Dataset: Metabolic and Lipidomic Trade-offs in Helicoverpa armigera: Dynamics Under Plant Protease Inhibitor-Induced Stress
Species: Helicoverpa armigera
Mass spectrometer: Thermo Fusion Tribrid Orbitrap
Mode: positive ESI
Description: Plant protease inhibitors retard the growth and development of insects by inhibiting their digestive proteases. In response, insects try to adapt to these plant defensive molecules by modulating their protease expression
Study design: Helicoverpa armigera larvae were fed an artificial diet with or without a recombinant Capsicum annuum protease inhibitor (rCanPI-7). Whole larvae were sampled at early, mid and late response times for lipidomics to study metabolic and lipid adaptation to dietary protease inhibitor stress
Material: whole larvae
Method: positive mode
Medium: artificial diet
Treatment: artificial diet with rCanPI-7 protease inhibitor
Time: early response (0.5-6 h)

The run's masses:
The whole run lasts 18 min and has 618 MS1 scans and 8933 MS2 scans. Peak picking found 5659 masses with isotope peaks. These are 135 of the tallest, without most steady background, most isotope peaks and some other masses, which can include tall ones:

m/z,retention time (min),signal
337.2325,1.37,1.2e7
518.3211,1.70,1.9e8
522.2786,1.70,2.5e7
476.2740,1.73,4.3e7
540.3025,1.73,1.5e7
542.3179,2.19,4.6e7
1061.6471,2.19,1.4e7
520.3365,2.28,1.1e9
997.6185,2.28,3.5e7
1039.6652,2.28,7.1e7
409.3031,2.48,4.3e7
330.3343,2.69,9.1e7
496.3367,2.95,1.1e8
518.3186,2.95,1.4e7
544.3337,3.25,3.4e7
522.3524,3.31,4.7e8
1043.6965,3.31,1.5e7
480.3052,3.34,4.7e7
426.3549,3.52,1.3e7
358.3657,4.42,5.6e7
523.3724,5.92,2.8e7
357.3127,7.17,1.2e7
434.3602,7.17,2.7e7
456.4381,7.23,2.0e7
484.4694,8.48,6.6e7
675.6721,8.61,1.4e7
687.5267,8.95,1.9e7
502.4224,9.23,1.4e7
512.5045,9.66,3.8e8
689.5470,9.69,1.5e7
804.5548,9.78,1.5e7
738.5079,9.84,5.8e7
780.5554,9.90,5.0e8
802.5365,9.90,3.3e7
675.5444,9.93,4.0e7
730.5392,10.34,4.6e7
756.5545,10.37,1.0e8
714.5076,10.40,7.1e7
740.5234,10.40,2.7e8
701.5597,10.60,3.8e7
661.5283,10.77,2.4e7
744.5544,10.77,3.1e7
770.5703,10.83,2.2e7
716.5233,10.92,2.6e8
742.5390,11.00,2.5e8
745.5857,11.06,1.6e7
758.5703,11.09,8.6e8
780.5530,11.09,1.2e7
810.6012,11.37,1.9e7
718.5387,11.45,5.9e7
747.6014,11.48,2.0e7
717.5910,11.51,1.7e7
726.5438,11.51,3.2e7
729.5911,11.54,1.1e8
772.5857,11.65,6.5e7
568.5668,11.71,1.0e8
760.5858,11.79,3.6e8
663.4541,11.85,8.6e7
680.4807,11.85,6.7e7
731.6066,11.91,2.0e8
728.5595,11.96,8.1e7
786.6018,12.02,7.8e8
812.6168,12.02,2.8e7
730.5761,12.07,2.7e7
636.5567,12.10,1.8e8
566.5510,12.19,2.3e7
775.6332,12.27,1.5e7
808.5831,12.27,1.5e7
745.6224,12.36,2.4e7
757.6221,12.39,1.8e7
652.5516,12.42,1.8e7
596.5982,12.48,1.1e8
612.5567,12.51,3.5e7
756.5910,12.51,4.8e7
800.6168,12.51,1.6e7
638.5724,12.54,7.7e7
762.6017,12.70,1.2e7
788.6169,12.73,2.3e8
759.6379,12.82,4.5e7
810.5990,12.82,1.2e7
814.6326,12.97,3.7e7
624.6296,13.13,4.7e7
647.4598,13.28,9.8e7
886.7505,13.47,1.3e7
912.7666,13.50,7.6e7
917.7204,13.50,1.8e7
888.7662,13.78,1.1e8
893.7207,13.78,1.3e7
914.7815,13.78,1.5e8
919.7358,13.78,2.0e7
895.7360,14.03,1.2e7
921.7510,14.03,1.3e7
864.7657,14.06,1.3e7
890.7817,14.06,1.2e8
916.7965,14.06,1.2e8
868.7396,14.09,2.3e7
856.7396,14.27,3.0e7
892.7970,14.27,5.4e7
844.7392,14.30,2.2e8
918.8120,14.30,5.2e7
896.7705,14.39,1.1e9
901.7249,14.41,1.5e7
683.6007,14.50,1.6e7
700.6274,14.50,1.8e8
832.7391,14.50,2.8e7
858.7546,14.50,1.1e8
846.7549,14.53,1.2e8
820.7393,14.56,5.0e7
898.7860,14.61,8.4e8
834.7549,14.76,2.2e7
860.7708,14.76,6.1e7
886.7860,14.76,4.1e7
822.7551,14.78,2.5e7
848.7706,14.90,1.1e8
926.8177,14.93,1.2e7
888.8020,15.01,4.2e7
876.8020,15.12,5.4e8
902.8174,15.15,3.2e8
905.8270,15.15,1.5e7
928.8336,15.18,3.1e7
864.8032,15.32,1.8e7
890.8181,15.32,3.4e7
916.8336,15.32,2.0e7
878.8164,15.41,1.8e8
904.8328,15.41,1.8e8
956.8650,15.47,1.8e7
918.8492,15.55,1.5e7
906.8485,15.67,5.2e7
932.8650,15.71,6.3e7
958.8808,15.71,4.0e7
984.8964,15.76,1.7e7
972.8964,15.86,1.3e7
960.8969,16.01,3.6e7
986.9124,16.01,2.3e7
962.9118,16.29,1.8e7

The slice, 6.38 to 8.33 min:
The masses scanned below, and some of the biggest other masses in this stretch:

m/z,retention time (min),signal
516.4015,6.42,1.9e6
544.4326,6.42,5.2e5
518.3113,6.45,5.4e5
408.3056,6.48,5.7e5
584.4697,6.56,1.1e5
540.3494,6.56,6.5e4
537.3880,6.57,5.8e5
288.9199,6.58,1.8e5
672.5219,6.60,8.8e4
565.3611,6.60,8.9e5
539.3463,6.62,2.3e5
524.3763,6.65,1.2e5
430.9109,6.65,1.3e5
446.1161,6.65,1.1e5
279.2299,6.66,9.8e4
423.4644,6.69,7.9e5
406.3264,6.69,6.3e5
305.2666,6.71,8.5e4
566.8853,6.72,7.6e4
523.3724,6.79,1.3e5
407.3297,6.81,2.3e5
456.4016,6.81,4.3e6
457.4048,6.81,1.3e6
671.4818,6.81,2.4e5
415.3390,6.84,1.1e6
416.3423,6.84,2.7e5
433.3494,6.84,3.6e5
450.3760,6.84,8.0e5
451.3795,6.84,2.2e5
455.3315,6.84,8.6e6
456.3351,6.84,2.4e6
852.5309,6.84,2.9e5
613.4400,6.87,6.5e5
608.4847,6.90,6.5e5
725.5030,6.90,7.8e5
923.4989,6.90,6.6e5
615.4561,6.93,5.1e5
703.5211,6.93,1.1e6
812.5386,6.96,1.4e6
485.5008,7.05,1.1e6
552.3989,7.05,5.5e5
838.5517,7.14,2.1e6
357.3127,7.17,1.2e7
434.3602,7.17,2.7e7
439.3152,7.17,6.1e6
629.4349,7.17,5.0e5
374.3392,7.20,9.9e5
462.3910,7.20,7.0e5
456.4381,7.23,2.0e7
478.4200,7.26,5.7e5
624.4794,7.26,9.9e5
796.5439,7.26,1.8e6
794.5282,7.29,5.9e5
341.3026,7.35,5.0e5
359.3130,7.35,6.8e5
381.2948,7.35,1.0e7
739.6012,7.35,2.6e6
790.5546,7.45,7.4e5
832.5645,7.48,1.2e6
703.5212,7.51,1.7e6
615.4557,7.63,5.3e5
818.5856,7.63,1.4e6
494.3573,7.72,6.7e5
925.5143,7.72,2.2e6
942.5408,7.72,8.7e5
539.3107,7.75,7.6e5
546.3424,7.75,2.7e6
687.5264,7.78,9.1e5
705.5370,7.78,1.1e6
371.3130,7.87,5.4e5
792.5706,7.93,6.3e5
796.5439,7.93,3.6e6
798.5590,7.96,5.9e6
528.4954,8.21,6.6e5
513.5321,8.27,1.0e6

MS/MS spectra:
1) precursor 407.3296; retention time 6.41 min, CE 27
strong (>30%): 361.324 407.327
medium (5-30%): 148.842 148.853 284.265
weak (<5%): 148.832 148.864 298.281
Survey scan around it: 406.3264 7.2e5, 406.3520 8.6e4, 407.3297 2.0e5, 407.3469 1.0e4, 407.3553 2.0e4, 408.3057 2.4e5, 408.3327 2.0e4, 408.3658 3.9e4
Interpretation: Tentative composition C23H45NNaO3+. What was isolated is the M+1 isotope of that ion.

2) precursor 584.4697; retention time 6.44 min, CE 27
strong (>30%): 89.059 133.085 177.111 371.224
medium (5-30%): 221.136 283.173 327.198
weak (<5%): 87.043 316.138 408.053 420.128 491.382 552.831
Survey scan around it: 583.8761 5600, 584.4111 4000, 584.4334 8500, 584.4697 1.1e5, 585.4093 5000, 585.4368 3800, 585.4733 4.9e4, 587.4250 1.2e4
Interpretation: [M+NH4]+ of C30H62O9; a weak lead is CCCCCCCCCCCCCCOCCOCCOCCOCCOCCOCCOCCOCCO or something close to it. Estimated probability 0.59. Likely class: Organooxygen compounds.
Fragment ions:
- m/z 371.224 C16H35O9+
- m/z 327.198 C14H31O8+
- m/z 283.173 C12H27O7+
- m/z 221.136 C10H21O5+
- m/z 177.111 C8H17O4+
- m/z 133.085 C6H13O3+
- m/z 89.059 C4H9O2+
- m/z 87.043 C4H7O2+

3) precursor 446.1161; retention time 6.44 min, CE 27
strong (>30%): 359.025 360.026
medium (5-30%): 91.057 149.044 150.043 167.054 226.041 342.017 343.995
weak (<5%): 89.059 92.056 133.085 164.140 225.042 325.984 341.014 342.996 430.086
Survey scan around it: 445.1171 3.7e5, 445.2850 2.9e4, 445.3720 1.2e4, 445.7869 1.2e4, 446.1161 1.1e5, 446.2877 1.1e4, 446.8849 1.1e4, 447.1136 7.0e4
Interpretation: No formula scored well. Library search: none. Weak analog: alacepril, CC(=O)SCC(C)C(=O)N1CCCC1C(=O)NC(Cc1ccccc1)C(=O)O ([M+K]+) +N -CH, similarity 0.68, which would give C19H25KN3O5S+.

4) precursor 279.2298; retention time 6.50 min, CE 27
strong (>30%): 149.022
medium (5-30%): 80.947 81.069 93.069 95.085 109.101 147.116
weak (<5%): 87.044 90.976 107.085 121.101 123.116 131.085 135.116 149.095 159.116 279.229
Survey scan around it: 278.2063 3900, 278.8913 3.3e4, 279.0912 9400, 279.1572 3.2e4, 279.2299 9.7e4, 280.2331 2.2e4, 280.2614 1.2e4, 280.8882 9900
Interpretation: The ion is C18H31O2+. Much of the strong signal is not assigned to this ion.

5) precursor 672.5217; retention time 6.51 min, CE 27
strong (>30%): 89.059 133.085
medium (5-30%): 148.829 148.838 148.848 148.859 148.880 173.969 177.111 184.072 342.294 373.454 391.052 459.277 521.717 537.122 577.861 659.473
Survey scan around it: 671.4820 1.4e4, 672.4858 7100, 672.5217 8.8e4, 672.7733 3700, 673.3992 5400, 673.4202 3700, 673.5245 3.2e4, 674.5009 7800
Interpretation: Likely formula C34H70O11 ([M+NH4]+, ion C34H74NO11+). Estimated probability 0.86. Likely class: Organooxygen compounds. A better scan would help confirm this.
Fragment ions:
- m/z 459.277 C20H43O11+
- m/z 177.111 C8H17O4+
- m/z 133.085 C6H13O3+
- m/z 89.059 C4H9O2+
Possible structures for C34H70O11 [M+NH4]+ (probability):
- 0.25 CCCCCCCCCCCCCCOCCOCCOCCOCCOCCOCCOCCOCCOCCOCCO
- 0.05 CCCCCCCCCCCCC(C)OCCOCCOCCOCCOCCOCCOCCOCCOCCOCCO (in silico)
- 0.70 other

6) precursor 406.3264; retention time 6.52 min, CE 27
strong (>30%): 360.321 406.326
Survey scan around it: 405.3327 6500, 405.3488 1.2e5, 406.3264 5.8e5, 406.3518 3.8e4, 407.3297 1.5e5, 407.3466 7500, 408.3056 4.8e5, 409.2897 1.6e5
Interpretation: The ion is C23H45NNaO3+. A better scan would help confirm this. Estimated probability 0.90.
Fragment ions:
- m/z 406.326 precursor
- m/z 360.321 C22H43NNaO+ (loss of CH2O2)
Possible structures for C23H45NO3 [M+Na]+ (probability):
- 0.21 Serinolamide A, CCCCCCCCCCCCCC=CCCC(=O)N(C)C(CO)COC
- 0.79 other

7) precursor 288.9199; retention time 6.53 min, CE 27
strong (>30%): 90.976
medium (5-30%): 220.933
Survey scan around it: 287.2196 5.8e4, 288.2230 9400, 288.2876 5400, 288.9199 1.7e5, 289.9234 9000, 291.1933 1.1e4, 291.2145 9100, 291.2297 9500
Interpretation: Reads as inorganic or metal-containing ion. Estimated probability 0.65.

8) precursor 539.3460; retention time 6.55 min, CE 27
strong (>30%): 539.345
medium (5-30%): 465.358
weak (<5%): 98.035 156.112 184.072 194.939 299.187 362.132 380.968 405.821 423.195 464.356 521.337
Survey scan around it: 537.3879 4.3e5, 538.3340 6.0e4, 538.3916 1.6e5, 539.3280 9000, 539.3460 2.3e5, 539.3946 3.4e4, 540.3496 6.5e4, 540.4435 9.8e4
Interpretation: Tentative composition C32H52KO4+. Another ion of the same compound would help confirm this.

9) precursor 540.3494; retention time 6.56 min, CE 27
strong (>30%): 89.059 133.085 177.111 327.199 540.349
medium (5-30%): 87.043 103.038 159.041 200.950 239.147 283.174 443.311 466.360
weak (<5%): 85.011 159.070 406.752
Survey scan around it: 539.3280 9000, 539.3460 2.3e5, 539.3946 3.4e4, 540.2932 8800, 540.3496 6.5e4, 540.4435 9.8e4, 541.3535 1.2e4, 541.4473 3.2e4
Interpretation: Fragments with one fitting formula: 103.038 C4H7O3+, 89.059 C4H9O2+, 87.043 C4H7O2+. Possible markers: 89.059 (polyethylene glycol unit). Tentative formulas, best first: C24H50N3O10+, score 0.30; C26H55NO6PS+, score 0.14. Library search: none. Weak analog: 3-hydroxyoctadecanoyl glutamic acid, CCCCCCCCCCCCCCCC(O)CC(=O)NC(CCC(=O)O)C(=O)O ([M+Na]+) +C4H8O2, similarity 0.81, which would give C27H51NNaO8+. The spectrum may be mixed.

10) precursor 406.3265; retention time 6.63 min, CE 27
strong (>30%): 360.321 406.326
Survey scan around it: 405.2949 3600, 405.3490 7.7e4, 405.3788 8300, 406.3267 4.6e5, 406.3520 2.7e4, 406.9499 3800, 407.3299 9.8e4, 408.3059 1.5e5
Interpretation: The ion is C23H45NNaO3+. A better scan would help confirm this. Estimated probability 0.90.
Fragment ions:
- m/z 406.326 precursor
- m/z 360.321 C22H43NNaO+ (loss of CH2O2)
Possible structures for C23H45NO3 [M+Na]+ (probability):
- 0.21 Serinolamide A, CCCCCCCCCCCCCC=CCCC(=O)N(C)C(CO)COC
- 0.79 other

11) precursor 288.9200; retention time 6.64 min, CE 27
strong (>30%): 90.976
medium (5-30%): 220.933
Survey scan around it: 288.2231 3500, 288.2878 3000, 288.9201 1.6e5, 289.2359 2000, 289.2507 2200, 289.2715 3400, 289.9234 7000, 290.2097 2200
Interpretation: Reads as inorganic or metal-containing ion. Estimated probability 0.65.

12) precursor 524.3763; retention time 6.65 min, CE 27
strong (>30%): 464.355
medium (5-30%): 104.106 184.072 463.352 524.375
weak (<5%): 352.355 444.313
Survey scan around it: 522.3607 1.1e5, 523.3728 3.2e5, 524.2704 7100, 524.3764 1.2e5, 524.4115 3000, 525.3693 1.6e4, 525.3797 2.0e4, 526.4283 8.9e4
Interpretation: The ion is C32H52NaO4+. What was isolated is the M+1 isotope of that ion.

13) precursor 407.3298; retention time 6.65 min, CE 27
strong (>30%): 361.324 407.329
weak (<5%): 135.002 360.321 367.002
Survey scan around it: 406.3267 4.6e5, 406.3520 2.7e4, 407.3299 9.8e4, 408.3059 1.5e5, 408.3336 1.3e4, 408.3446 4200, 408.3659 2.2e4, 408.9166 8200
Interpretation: Tentative composition C23H45NNaO3+. What was isolated is the M+1 isotope of that ion.

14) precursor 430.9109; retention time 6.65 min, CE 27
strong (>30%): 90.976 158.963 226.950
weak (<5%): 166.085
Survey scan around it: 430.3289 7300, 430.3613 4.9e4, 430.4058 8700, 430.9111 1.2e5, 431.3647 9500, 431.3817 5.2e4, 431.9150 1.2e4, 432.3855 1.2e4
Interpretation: Reads as salt cluster ion. Estimated probability 0.80. The spectrum may be mixed.

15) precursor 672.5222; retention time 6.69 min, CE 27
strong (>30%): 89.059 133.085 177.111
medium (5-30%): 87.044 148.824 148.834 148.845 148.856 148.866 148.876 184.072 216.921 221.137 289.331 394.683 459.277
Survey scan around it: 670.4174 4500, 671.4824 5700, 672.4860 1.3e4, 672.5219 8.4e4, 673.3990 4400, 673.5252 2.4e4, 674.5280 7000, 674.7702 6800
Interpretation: Likely formula C34H70O11 ([M+NH4]+, ion C34H74NO11+). Estimated probability 0.88. Likely class: Organooxygen compounds.
Fragment ions:
- m/z 459.277 C20H43O11+
- m/z 221.137 C10H21O5+
- m/z 177.111 C8H17O4+
- m/z 133.085 C6H13O3+
- m/z 89.059 C4H9O2+
- m/z 87.044 C4H7O2+
Possible structures for C34H70O11 [M+NH4]+ (probability):
- 0.28 CCCCCCCCCCCCCCOCCOCCOCCOCCOCCOCCOCCOCCOCCOCCO
- 0.05 CCCCCCCCCCCCC(C)OCCOCCOCCOCCOCCOCCOCCOCCOCCOCCO (in silico)
- 0.67 other

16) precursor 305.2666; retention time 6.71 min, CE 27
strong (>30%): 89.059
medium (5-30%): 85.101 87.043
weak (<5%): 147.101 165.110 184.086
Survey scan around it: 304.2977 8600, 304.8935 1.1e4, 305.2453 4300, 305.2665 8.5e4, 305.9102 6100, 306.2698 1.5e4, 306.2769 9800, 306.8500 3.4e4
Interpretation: Likely formula C17H36O4 ([M+H]+, ion C17H37O4+). Estimated probability 0.88. Likely class: Organooxygen compounds. A better scan would help confirm this.
Fragment ions:
- m/z 147.101 C7H15O3+
- m/z 87.043 C4H7O2+
- m/z 85.101 C6H13+
Possible structures for C17H36O4 [M+H]+ (probability):
- 0.14 CCCCCCCCCCOCCOCCOCC(C)O (in silico)
- 0.86 other

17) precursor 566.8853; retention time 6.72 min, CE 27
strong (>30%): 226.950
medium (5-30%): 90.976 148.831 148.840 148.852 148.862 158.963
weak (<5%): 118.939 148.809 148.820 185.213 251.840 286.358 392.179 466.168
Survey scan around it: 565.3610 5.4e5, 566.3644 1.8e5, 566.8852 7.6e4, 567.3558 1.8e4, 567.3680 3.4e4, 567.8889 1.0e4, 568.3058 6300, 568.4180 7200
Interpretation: Reads as salt cluster ion. Estimated probability 0.80. The spectrum may be mixed.

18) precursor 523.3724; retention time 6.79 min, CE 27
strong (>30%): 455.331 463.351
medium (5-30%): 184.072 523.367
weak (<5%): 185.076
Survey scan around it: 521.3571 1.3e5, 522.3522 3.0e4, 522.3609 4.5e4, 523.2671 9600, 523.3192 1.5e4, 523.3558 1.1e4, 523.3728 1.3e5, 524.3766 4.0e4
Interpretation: Likely formula C32H52O4 ([M+Na]+, ion C32H52NaO4+). Estimated probability 0.90.
Fragment ions:
- m/z 523.367 precursor
- m/z 463.351 C30H48NaO2+ (loss of C2H4O2)

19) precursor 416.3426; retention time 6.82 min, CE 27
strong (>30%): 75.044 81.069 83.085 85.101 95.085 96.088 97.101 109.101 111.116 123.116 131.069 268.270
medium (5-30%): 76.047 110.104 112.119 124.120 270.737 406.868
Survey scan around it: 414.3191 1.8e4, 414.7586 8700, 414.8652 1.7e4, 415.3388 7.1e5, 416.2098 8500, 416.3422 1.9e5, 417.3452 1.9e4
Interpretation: Tentative composition C24H47O5+. What was isolated is the M+1 isotope of that ion. Estimated probability 0.82.

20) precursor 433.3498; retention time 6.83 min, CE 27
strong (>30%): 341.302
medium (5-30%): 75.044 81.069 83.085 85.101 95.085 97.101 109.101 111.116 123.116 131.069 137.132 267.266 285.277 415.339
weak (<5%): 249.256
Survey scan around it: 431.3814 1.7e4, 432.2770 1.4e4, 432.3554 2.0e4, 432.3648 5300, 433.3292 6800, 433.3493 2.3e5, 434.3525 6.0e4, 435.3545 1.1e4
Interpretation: [M+H]+ of C24H48O6; a weak lead is 3-(2,3-Dihydroxypropoxy)-2-hydroxypropyl stearate, CCCCCCCCCCCCCCCCCC(=O)OCC(O)COCC(O)CO or something close to it. Estimated probability 0.53. Likely class: Glycerolipids.
Fragment ions:
- m/z 415.339 C24H47O5+ (loss of H2O)
- m/z 341.302 C21H41O3+ (loss of C3H8O3)
- m/z 285.277 C18H37O2+
- m/z 267.266 C18H35O+
- m/z 137.132 C10H17+
- m/z 131.069 C6H11O3+
- m/z 123.116 C9H15+
- m/z 111.116 C8H15+
- m/z 109.101 C8H13+
- m/z 97.101 C7H13+
- m/z 95.085 C7H11+
- m/z 85.101 C6H13+
- m/z 83.085 C6H11+
- m/z 81.069 C6H9+
- m/z 75.044 C3H7O2+

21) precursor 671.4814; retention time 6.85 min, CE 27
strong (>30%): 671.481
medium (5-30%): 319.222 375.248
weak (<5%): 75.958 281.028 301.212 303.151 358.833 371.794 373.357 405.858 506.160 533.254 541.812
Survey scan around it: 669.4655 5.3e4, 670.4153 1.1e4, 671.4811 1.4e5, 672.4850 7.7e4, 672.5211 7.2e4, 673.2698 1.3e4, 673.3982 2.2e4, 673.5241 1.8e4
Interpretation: Tentative composition C39H68NaO7+.
Fragment ions:
- m/z 671.481 precursor
- m/z 319.222 C18H32NaO3+
- m/z 301.212 C18H30NaO2+

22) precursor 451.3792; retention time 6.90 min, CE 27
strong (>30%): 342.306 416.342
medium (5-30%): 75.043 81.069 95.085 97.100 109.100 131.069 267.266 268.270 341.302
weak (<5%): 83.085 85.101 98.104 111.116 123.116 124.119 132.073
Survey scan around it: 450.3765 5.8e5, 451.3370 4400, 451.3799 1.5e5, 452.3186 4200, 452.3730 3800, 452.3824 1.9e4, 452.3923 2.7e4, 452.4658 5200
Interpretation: Tentative composition C24H52NO6+. What was isolated is the M+1 isotope of that ion.

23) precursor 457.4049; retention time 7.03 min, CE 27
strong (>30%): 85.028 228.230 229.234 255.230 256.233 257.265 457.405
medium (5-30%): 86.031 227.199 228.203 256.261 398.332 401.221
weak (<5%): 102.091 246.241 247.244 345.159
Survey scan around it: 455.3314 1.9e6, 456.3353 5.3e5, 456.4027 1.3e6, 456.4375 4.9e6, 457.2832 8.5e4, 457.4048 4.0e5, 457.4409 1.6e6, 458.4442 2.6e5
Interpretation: Fragments with one fitting formula: 85.028 C4H5O2+. No formula scored well. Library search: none. The spectrum may be mixed.

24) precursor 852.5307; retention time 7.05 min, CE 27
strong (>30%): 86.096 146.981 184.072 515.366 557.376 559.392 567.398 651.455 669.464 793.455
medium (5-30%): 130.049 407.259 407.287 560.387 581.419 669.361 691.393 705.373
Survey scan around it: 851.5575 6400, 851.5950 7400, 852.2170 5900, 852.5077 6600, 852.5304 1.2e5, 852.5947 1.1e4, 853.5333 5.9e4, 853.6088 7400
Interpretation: Likely formula C44H80NO11P ([M+Na]+, ion C44H80NNaO11P+). A better scan would help confirm this. Estimated probability 0.71.
Fragment ions:
- m/z 793.455 C41H71NaO11P+ (loss of C3H9N)
- m/z 146.981 C2H5NaO4P+
- m/z 130.049 C5H8NO3+
- m/z 86.096 C5H12N+

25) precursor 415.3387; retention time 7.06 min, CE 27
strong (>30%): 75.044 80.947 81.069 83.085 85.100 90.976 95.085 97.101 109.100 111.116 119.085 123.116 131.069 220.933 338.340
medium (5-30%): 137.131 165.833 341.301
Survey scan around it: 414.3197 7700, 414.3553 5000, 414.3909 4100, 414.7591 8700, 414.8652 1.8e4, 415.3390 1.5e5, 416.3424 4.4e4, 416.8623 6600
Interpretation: This mass peaks at the same time as that of scan 20, and together they fit one molecule, C24H48O6, as [M+H]+ there and [M+H-H2O]+ here. The ion is then C24H47O5+.
Fragment ions:
- m/z 341.301 C21H41O3+ (loss of C3H6O2)
- m/z 137.131 C10H17+
- m/z 131.069 C6H11O3+
- m/z 123.116 C9H15+
- m/z 119.085 C9H11+
- m/z 111.116 C8H15+
- m/z 109.100 C8H13+
- m/z 97.101 C7H13+
- m/z 95.085 C7H11+
- m/z 85.100 C6H13+
- m/z 83.085 C6H11+
- m/z 81.069 C6H9+
- m/z 75.044 C3H7O2+

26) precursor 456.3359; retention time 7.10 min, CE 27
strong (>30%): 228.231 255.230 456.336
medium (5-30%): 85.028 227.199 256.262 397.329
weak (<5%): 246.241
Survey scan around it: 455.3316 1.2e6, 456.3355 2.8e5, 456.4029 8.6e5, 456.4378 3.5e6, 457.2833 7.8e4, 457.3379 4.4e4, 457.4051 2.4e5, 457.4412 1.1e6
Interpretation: Fragments with one fitting formula: 85.028 C4H5O2+. Tentative formulas, best first: C25H46NO6+, score 0.24. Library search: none. The spectrum may be mixed.

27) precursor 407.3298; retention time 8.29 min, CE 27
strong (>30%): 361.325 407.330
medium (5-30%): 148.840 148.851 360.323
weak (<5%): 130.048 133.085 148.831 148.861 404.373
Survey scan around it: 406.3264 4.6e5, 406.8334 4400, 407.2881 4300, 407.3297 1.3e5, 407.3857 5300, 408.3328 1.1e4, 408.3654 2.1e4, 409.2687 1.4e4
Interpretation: Tentative composition C23H45NNaO3+. What was isolated is the M+1 isotope of that ion.

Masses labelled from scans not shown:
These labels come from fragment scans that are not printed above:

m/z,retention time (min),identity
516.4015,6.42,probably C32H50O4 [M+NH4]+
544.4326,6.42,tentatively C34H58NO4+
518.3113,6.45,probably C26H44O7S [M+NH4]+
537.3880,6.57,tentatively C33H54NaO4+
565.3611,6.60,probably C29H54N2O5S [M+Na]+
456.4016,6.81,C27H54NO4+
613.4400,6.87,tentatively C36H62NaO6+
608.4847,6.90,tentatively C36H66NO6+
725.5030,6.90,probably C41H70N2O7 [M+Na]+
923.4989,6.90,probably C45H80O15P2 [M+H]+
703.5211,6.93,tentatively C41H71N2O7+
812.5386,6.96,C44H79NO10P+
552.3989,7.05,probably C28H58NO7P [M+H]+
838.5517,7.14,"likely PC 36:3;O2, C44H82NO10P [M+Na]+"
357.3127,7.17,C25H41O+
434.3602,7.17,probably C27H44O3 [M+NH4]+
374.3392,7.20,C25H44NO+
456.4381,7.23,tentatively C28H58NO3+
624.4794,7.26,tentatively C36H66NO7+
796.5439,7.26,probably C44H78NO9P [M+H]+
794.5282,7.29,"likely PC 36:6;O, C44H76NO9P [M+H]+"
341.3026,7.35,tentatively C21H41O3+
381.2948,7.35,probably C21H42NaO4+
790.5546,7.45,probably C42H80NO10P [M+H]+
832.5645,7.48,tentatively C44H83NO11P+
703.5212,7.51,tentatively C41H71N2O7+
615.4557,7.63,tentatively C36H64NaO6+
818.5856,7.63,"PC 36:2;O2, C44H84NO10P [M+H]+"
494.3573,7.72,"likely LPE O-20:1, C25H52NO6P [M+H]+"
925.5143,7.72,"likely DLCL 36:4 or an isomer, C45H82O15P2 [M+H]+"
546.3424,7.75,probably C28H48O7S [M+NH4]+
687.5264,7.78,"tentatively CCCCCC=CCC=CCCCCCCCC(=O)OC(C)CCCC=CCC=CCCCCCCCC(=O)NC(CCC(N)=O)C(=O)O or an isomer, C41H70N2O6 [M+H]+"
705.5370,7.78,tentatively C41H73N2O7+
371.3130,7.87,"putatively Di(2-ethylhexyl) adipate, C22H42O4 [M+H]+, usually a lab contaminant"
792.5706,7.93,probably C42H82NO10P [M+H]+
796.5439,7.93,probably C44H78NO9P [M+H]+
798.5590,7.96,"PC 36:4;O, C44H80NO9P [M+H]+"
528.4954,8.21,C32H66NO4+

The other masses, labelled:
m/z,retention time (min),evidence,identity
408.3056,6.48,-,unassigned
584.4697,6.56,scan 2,"tentatively CCCCCCCCCCCCCCOCCOCCOCCOCCOCCOCCOCCOCCO or an isomer, C30H62O9 [M+NH4]+, usually a lab contaminant"
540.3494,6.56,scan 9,unassigned
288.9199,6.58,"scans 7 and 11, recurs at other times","probably an inorganic or metal-containing ion (perhaps background, or a peak's tail)"
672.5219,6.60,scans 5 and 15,probably C34H70O11 [M+NH4]+
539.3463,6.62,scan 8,tentatively C32H52KO4+
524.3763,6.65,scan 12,perhaps an isotope peak of C32H52NaO4+
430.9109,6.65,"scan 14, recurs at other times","probably a salt cluster ion (perhaps background, or a peak's tail)"
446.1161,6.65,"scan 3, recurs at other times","unassigned (perhaps background, or a peak's tail)"
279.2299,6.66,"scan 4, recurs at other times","probably C18H31O2+ (the spectrum may be mixed) (perhaps background, or a peak's tail)"
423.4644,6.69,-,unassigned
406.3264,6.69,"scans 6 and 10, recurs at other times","probably C23H45NNaO3+ (perhaps background, or a peak's tail)"
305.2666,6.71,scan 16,probably C17H36O4 [M+H]+
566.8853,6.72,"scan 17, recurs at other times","probably a salt cluster ion (perhaps background, or a peak's tail)"
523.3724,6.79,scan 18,probably C32H52O4 [M+Na]+
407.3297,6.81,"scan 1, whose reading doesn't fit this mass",unassigned
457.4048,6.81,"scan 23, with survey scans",probably an isotope peak of 456.4016
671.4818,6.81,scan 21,tentatively C39H68NaO7+
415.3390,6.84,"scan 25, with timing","probably [M+H-H2O]+ of the molecule that gives 433.3494 (C24H48O6), usually a lab contaminant"
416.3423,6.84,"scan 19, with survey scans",probably an isotope peak of 415.3390
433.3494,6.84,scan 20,"tentatively 3-(2,3-Dihydroxypropoxy)-2-hydroxypropyl stearate or an isomer, C24H48O6 [M+H]+, usually a lab contaminant"
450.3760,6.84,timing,"probably [M+NH4]+ of the molecule that gives 433.3494 (C24H48O6), usually a lab contaminant"
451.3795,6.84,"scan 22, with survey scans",probably an isotope peak of 450.3760
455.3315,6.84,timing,"probably [M+Na]+ of the molecule that gives 433.3494 (C24H48O6), usually a lab contaminant"
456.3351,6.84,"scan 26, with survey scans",probably an isotope peak of 455.3315
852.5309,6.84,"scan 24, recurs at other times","probably C44H80NO11P [M+Na]+ (perhaps background, or a peak's tail)"
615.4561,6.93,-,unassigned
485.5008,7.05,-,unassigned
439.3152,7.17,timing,probably [M+Na]+ of the molecule that gives 434.3602 (C27H44O3)
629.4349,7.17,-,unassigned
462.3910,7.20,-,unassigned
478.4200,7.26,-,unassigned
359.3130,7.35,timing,probably [M+H]+ of the molecule that gives 381.2948 (C21H42O4)
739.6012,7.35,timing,probably [2M+Na]+ of the molecule that gives 381.2948 (C21H42O4)
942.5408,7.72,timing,probably [M+NH4]+ of the molecule that gives 925.5143 (likely DLCL 36:4 or an isomer)
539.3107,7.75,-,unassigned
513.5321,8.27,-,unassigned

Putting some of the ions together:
- At 6.84 min, 4 masses probably come from one molecule, tentatively 3-(2,3-Dihydroxypropoxy)-2-hydroxypropyl stearate or an isomer (C24H48O6), usually a lab contaminant: 433.3494 [M+H]+, 455.3315 [M+Na]+, 450.3760 [M+NH4]+ and 415.3390 [M+H-H2O]+.
- At 7.17 min, 2 masses probably come from one molecule, C27H44O3: 434.3602 [M+NH4]+ and 439.3152 [M+Na]+.
- At 7.35 min, 3 masses probably come from one molecule, C21H42O4: 381.2948 [M+Na]+, 359.3130 [M+H]+ and 739.6012 [2M+Na]+.
- At 7.72 min, 2 masses probably come from one molecule, likely DLCL 36:4 or an isomer (C45H82O15P2): 925.5143 [M+H]+ and 942.5408 [M+NH4]+.